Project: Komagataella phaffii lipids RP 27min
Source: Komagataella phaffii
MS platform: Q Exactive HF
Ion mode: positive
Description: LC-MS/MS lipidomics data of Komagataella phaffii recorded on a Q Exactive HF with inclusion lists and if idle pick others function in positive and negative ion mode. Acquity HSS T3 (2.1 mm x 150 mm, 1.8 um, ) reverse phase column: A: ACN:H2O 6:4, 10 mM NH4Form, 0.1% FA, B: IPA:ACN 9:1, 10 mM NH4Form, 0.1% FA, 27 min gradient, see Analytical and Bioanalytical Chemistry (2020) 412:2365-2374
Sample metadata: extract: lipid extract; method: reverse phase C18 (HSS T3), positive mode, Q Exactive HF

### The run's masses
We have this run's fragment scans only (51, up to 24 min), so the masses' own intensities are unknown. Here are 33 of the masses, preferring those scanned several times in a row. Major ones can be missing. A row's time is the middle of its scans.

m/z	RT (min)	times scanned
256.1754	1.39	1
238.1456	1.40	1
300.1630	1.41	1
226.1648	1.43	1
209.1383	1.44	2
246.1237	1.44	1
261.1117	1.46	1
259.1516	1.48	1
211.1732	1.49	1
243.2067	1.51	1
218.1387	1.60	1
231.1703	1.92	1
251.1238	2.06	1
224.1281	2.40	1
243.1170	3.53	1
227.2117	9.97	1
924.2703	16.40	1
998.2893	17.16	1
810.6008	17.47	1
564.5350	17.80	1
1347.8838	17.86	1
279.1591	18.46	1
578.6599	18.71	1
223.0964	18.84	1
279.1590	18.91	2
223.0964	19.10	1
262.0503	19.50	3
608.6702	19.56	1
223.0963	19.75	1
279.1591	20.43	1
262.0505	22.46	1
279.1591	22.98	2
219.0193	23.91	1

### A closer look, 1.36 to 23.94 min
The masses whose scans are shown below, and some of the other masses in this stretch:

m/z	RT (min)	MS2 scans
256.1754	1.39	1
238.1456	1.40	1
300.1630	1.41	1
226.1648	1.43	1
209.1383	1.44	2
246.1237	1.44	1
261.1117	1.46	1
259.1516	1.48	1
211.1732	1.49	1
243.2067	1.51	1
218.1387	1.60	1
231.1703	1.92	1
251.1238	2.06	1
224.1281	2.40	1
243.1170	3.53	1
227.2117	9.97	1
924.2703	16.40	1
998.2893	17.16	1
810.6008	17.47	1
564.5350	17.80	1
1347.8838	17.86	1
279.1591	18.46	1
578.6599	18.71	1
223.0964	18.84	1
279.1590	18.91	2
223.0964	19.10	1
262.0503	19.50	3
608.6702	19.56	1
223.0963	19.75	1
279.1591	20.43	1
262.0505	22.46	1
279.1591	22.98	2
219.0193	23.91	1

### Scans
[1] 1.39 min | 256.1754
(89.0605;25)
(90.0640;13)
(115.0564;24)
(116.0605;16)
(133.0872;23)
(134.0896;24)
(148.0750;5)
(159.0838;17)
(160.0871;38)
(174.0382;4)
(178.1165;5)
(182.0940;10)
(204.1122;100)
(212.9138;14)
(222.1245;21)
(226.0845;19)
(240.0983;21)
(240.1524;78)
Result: No confident match or formula.

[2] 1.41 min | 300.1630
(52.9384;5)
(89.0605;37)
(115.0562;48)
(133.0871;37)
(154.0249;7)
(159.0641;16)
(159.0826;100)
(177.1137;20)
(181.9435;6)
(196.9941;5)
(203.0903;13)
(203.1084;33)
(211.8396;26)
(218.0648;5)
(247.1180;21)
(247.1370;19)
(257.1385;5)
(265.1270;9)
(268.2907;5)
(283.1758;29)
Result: Small ions: 133.0871 C6H13O3+, 89.0605 C4H9O2+. Often a marker: 133.0871 (polyethylene glycol unit), 89.0605 (polyethylene glycol unit); isomers are possible.

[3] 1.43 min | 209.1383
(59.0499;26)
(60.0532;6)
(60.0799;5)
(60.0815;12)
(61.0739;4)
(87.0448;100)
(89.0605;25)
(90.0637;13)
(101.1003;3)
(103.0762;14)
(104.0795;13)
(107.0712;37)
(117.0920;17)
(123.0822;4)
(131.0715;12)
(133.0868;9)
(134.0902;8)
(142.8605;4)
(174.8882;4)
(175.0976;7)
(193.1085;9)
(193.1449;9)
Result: Likely formula C9H20O5 ([M+H]+, ion C9H21O5+). Class: Organooxygen compounds.
Chance of each structure for C9H20O5 [M+H]+: 0.43 COCCOCCOCCOCCO; 0.03 3-[2-[2-(2-hydroxyethoxy)ethoxy]ethoxy]propan-1-ol, OCCCOCCOCCOCCO (in silico); 0.54 not listed
Assigned peaks: 59.0499 C3H7O+; 87.0448 C4H7O2+; 89.0605 C4H9O2+; 103.0762 C5H11O2+; 107.0712 C4H11O3+; 117.0920 C6H13O2+ (loss of C3H8O3); 123.0822 C8H11O+; 131.0715 C6H11O3+; 133.0868 C6H13O3+ (loss of C3H8O2); 175.0976 C8H15O4+; 193.1085 C8H17O5+ (loss of CH4)

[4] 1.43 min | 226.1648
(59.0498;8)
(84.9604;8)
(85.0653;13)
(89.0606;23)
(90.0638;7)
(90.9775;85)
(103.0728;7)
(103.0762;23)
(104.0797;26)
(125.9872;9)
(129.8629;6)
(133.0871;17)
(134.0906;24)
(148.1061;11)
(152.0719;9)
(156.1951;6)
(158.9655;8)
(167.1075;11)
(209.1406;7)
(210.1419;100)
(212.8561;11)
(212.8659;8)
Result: Elutes with scan 3, and the two masses fit one molecule, C9H20O5, as [M+H]+ there and [M+NH4]+ here. So this ion is probably C9H24NO5+.

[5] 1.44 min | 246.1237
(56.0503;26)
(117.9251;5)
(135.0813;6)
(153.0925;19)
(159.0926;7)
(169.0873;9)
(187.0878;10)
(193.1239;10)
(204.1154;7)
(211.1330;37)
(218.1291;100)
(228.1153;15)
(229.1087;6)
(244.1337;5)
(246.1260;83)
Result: Best ion formula, uncertain: C13H16N3O2+. The call may need more than this one scan.

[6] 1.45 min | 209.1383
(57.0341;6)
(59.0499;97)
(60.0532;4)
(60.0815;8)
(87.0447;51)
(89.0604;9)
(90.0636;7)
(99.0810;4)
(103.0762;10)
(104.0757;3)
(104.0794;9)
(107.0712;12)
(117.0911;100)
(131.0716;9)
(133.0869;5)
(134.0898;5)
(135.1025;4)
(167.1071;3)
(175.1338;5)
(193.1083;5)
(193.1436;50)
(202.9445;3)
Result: [M+H]+ of C9H20O5; best candidate, uncertain: COCCOCCOCCOCCO. The call may need more than this one scan.
Chance of each structure for C9H20O5 [M+H]+: 0.54 COCCOCCOCCOCCO; 0.46 not listed
Assigned peaks: 57.0341 C3H5O+; 59.0499 C3H7O+; 87.0447 C4H7O2+; 89.0604 C4H9O2+; 99.0810 C6H11O+; 103.0762 C5H11O2+; 107.0712 C4H11O3+; 117.0911 C6H13O2+ (loss of C3H8O3); 131.0716 C6H11O3+; 133.0869 C6H13O3+ (loss of C3H8O2); 135.1025 C6H15O3+ (loss of C3H6O2); 193.1083 C8H17O5+ (loss of CH4)

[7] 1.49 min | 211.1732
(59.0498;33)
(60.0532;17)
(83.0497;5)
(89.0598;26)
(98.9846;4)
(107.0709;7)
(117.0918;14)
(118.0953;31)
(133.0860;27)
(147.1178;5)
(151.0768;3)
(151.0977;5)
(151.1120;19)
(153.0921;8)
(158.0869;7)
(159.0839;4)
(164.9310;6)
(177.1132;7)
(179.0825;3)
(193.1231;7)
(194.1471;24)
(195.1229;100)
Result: No confident match or formula.

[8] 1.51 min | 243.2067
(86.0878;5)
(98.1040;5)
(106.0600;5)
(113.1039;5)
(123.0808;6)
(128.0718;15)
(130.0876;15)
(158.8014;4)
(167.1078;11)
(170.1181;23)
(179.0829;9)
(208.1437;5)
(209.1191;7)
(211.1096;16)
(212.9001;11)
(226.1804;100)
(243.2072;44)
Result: Small ions: 130.0876 C6H12NO2+, 128.0718 C6H10NO2+.

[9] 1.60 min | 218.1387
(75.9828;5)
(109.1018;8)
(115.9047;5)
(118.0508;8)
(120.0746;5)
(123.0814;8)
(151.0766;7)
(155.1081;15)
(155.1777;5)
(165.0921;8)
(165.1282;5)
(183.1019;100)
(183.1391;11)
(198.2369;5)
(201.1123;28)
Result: Best ion formula, uncertain: C10H20NO4+. The call may need more than this one scan.

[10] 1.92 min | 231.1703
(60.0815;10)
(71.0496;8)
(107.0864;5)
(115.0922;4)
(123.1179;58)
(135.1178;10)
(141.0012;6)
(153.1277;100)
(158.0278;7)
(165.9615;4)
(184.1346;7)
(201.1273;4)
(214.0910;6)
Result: Small ions: 123.1179 C9H15+, 71.0496 C4H7O+, 60.0815 C3H10N+.

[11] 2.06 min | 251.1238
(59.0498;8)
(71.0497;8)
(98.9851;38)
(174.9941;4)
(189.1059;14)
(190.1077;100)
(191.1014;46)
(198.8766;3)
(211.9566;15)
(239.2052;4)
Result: Small ions: 71.0497 C4H7O+, 59.0498 C3H7O+.

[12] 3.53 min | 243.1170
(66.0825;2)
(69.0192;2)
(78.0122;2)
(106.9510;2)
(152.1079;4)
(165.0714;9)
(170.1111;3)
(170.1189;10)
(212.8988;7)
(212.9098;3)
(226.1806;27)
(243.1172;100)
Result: Mass differences fit C6H6 to 165.0714. Small ions: 170.1189 C9H16NO2+.

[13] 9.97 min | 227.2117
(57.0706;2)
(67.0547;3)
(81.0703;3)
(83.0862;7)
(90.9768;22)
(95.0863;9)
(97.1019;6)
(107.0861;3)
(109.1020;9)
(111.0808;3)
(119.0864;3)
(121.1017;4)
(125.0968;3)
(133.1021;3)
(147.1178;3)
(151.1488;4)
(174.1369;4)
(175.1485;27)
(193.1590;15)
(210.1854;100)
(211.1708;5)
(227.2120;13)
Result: Best ion formula, uncertain: C13H27N2O+. The call may need more than this one scan.

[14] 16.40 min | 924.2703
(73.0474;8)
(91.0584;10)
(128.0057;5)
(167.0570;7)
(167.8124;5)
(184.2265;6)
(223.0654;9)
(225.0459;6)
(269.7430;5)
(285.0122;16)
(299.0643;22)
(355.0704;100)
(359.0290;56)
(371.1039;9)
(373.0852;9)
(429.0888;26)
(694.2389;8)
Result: Likely siloxane background ion.

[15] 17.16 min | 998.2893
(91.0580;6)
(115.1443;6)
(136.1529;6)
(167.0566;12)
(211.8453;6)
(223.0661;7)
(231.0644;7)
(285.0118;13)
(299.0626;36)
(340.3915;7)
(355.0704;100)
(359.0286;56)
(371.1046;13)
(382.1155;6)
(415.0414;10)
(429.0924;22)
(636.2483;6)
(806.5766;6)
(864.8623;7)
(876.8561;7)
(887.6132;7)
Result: Likely siloxane background ion.

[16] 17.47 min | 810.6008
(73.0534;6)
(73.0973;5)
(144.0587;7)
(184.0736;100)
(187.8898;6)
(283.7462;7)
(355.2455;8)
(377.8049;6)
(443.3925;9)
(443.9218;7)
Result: PC 38:4, C46H84NO8P, [M+H]+; phosphatidylcholine by its class-specific fragments.
Assigned peaks: 355.2455 C27H31+; 443.3925 C30H51O2+

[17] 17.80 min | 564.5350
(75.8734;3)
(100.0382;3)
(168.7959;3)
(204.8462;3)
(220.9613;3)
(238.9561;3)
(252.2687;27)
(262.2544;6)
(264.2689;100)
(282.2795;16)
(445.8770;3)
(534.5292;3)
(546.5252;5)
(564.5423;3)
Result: Best ion formula, uncertain: C36H70NO3+. The call may need more than this one scan.

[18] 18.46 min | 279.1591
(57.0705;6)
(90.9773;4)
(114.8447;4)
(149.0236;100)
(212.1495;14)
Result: Ion formula C16H23O4+; adduct and structure open.

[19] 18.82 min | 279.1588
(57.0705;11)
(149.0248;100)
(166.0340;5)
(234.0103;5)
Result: Likely formula C16H22O4 ([M+H]+, ion C16H23O4+). Class: Benzene and substituted derivatives.
Assigned peaks: 57.0705 C4H9+; 149.0248 C8H5O3+

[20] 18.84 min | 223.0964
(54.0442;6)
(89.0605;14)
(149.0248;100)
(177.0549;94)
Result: [M+H]+ of C12H14O4; a weak lead is Diethyl phthalate, CCOC(=O)c1ccccc1C(=O)OCC or something close to it.
Chance of each structure for C12H14O4 [M+H]+: 0.48 Diethyl phthalate, CCOC(=O)c1ccccc1C(=O)OCC; 0.52 not listed
Assigned peaks: 89.0605 C4H9O2+; 149.0248 C8H5O3+ (loss of C4H10O)

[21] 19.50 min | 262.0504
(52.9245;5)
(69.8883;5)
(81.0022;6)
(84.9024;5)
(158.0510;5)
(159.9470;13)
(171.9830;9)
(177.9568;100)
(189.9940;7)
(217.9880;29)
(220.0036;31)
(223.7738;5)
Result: Likely inorganic or metal-containing ion.

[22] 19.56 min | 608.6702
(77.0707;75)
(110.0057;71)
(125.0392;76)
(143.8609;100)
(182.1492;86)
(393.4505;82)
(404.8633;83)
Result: Best ion formula, uncertain: C41H86NO+. Much of the strong signal is not assigned to this ion.

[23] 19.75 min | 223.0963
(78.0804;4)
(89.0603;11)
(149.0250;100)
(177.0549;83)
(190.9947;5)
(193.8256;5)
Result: [M+H]+ of C12H14O4; best candidate, uncertain: Diethyl phthalate, CCOC(=O)c1ccccc1C(=O)OCC.
Chance of each structure for C12H14O4 [M+H]+: 0.61 Diethyl phthalate, CCOC(=O)c1ccccc1C(=O)OCC; 0.04 Monobutyl phthalate, CCCCOC(=O)c1ccccc1C(=O)O; 0.35 not listed
Assigned peaks: 89.0603 C4H9O2+; 149.0250 C8H5O3+ (loss of C4H10O)

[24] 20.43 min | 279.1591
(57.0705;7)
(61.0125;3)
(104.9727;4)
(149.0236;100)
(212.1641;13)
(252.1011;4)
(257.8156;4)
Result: [M+H]+ of C16H22O4; a weak lead is Dibutyl phthalate, CCCCOC(=O)c1ccccc1C(=O)OCCCC or something close to it.

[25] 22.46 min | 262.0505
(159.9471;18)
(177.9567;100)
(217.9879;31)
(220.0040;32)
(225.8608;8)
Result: Likely inorganic or metal-containing ion.

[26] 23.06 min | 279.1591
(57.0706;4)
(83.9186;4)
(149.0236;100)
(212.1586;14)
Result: Ion formula C16H23O4+; adduct and structure open.

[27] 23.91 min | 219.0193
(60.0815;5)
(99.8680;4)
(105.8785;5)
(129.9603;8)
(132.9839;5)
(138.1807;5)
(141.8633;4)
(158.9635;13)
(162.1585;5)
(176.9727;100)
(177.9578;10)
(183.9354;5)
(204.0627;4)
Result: Likely inorganic or metal-containing ion.

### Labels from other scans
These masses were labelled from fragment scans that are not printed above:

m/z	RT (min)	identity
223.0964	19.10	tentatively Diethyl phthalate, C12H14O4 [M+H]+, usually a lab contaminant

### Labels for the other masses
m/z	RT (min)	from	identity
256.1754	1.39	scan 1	unknown
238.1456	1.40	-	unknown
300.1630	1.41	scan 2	unknown
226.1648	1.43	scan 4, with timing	probably [M+NH4]+ of the molecule that gives 209.1383 (tentatively COCCOCCOCCOCCO), usually a lab contaminant
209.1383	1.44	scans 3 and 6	tentatively COCCOCCOCCOCCO, C9H20O5 [M+H]+, usually a lab contaminant
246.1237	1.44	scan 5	tentatively C13H16N3O2+
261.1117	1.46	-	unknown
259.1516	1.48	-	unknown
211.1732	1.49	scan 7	unknown
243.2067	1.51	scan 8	unknown
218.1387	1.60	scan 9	tentatively C10H20NO4+
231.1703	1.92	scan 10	unknown
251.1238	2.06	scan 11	unknown
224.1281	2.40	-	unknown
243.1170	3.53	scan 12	unknown
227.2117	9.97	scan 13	tentatively C13H27N2O+
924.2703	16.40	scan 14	probably a siloxane background ion
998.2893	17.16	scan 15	probably a siloxane background ion
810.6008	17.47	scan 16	PC 38:4, C46H84NO8P [M+H]+
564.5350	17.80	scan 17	tentatively C36H70NO3+
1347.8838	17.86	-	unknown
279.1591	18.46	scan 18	probably C16H23O4+
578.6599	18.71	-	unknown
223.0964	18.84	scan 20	tentatively Diethyl phthalate or an isomer, C12H14O4 [M+H]+, usually a lab contaminant
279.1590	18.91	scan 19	probably C16H22O4 [M+H]+
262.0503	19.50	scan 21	probably an inorganic or metal-containing ion
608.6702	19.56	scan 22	tentatively C41H86NO+ (the spectrum may be mixed)
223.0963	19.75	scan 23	tentatively Diethyl phthalate, C12H14O4 [M+H]+, usually a lab contaminant
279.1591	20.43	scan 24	tentatively Dibutyl phthalate or an isomer, C16H22O4 [M+H]+, usually a lab contaminant
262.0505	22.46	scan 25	probably an inorganic or metal-containing ion
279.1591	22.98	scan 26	probably C16H23O4+
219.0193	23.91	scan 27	probably an inorganic or metal-containing ion

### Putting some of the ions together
- At 1.44 min, 2 masses probably come from one molecule, tentatively COCCOCCOCCOCCO (C9H20O5), usually a lab contaminant: 209.1383 [M+H]+ and 226.1648 [M+NH4]+.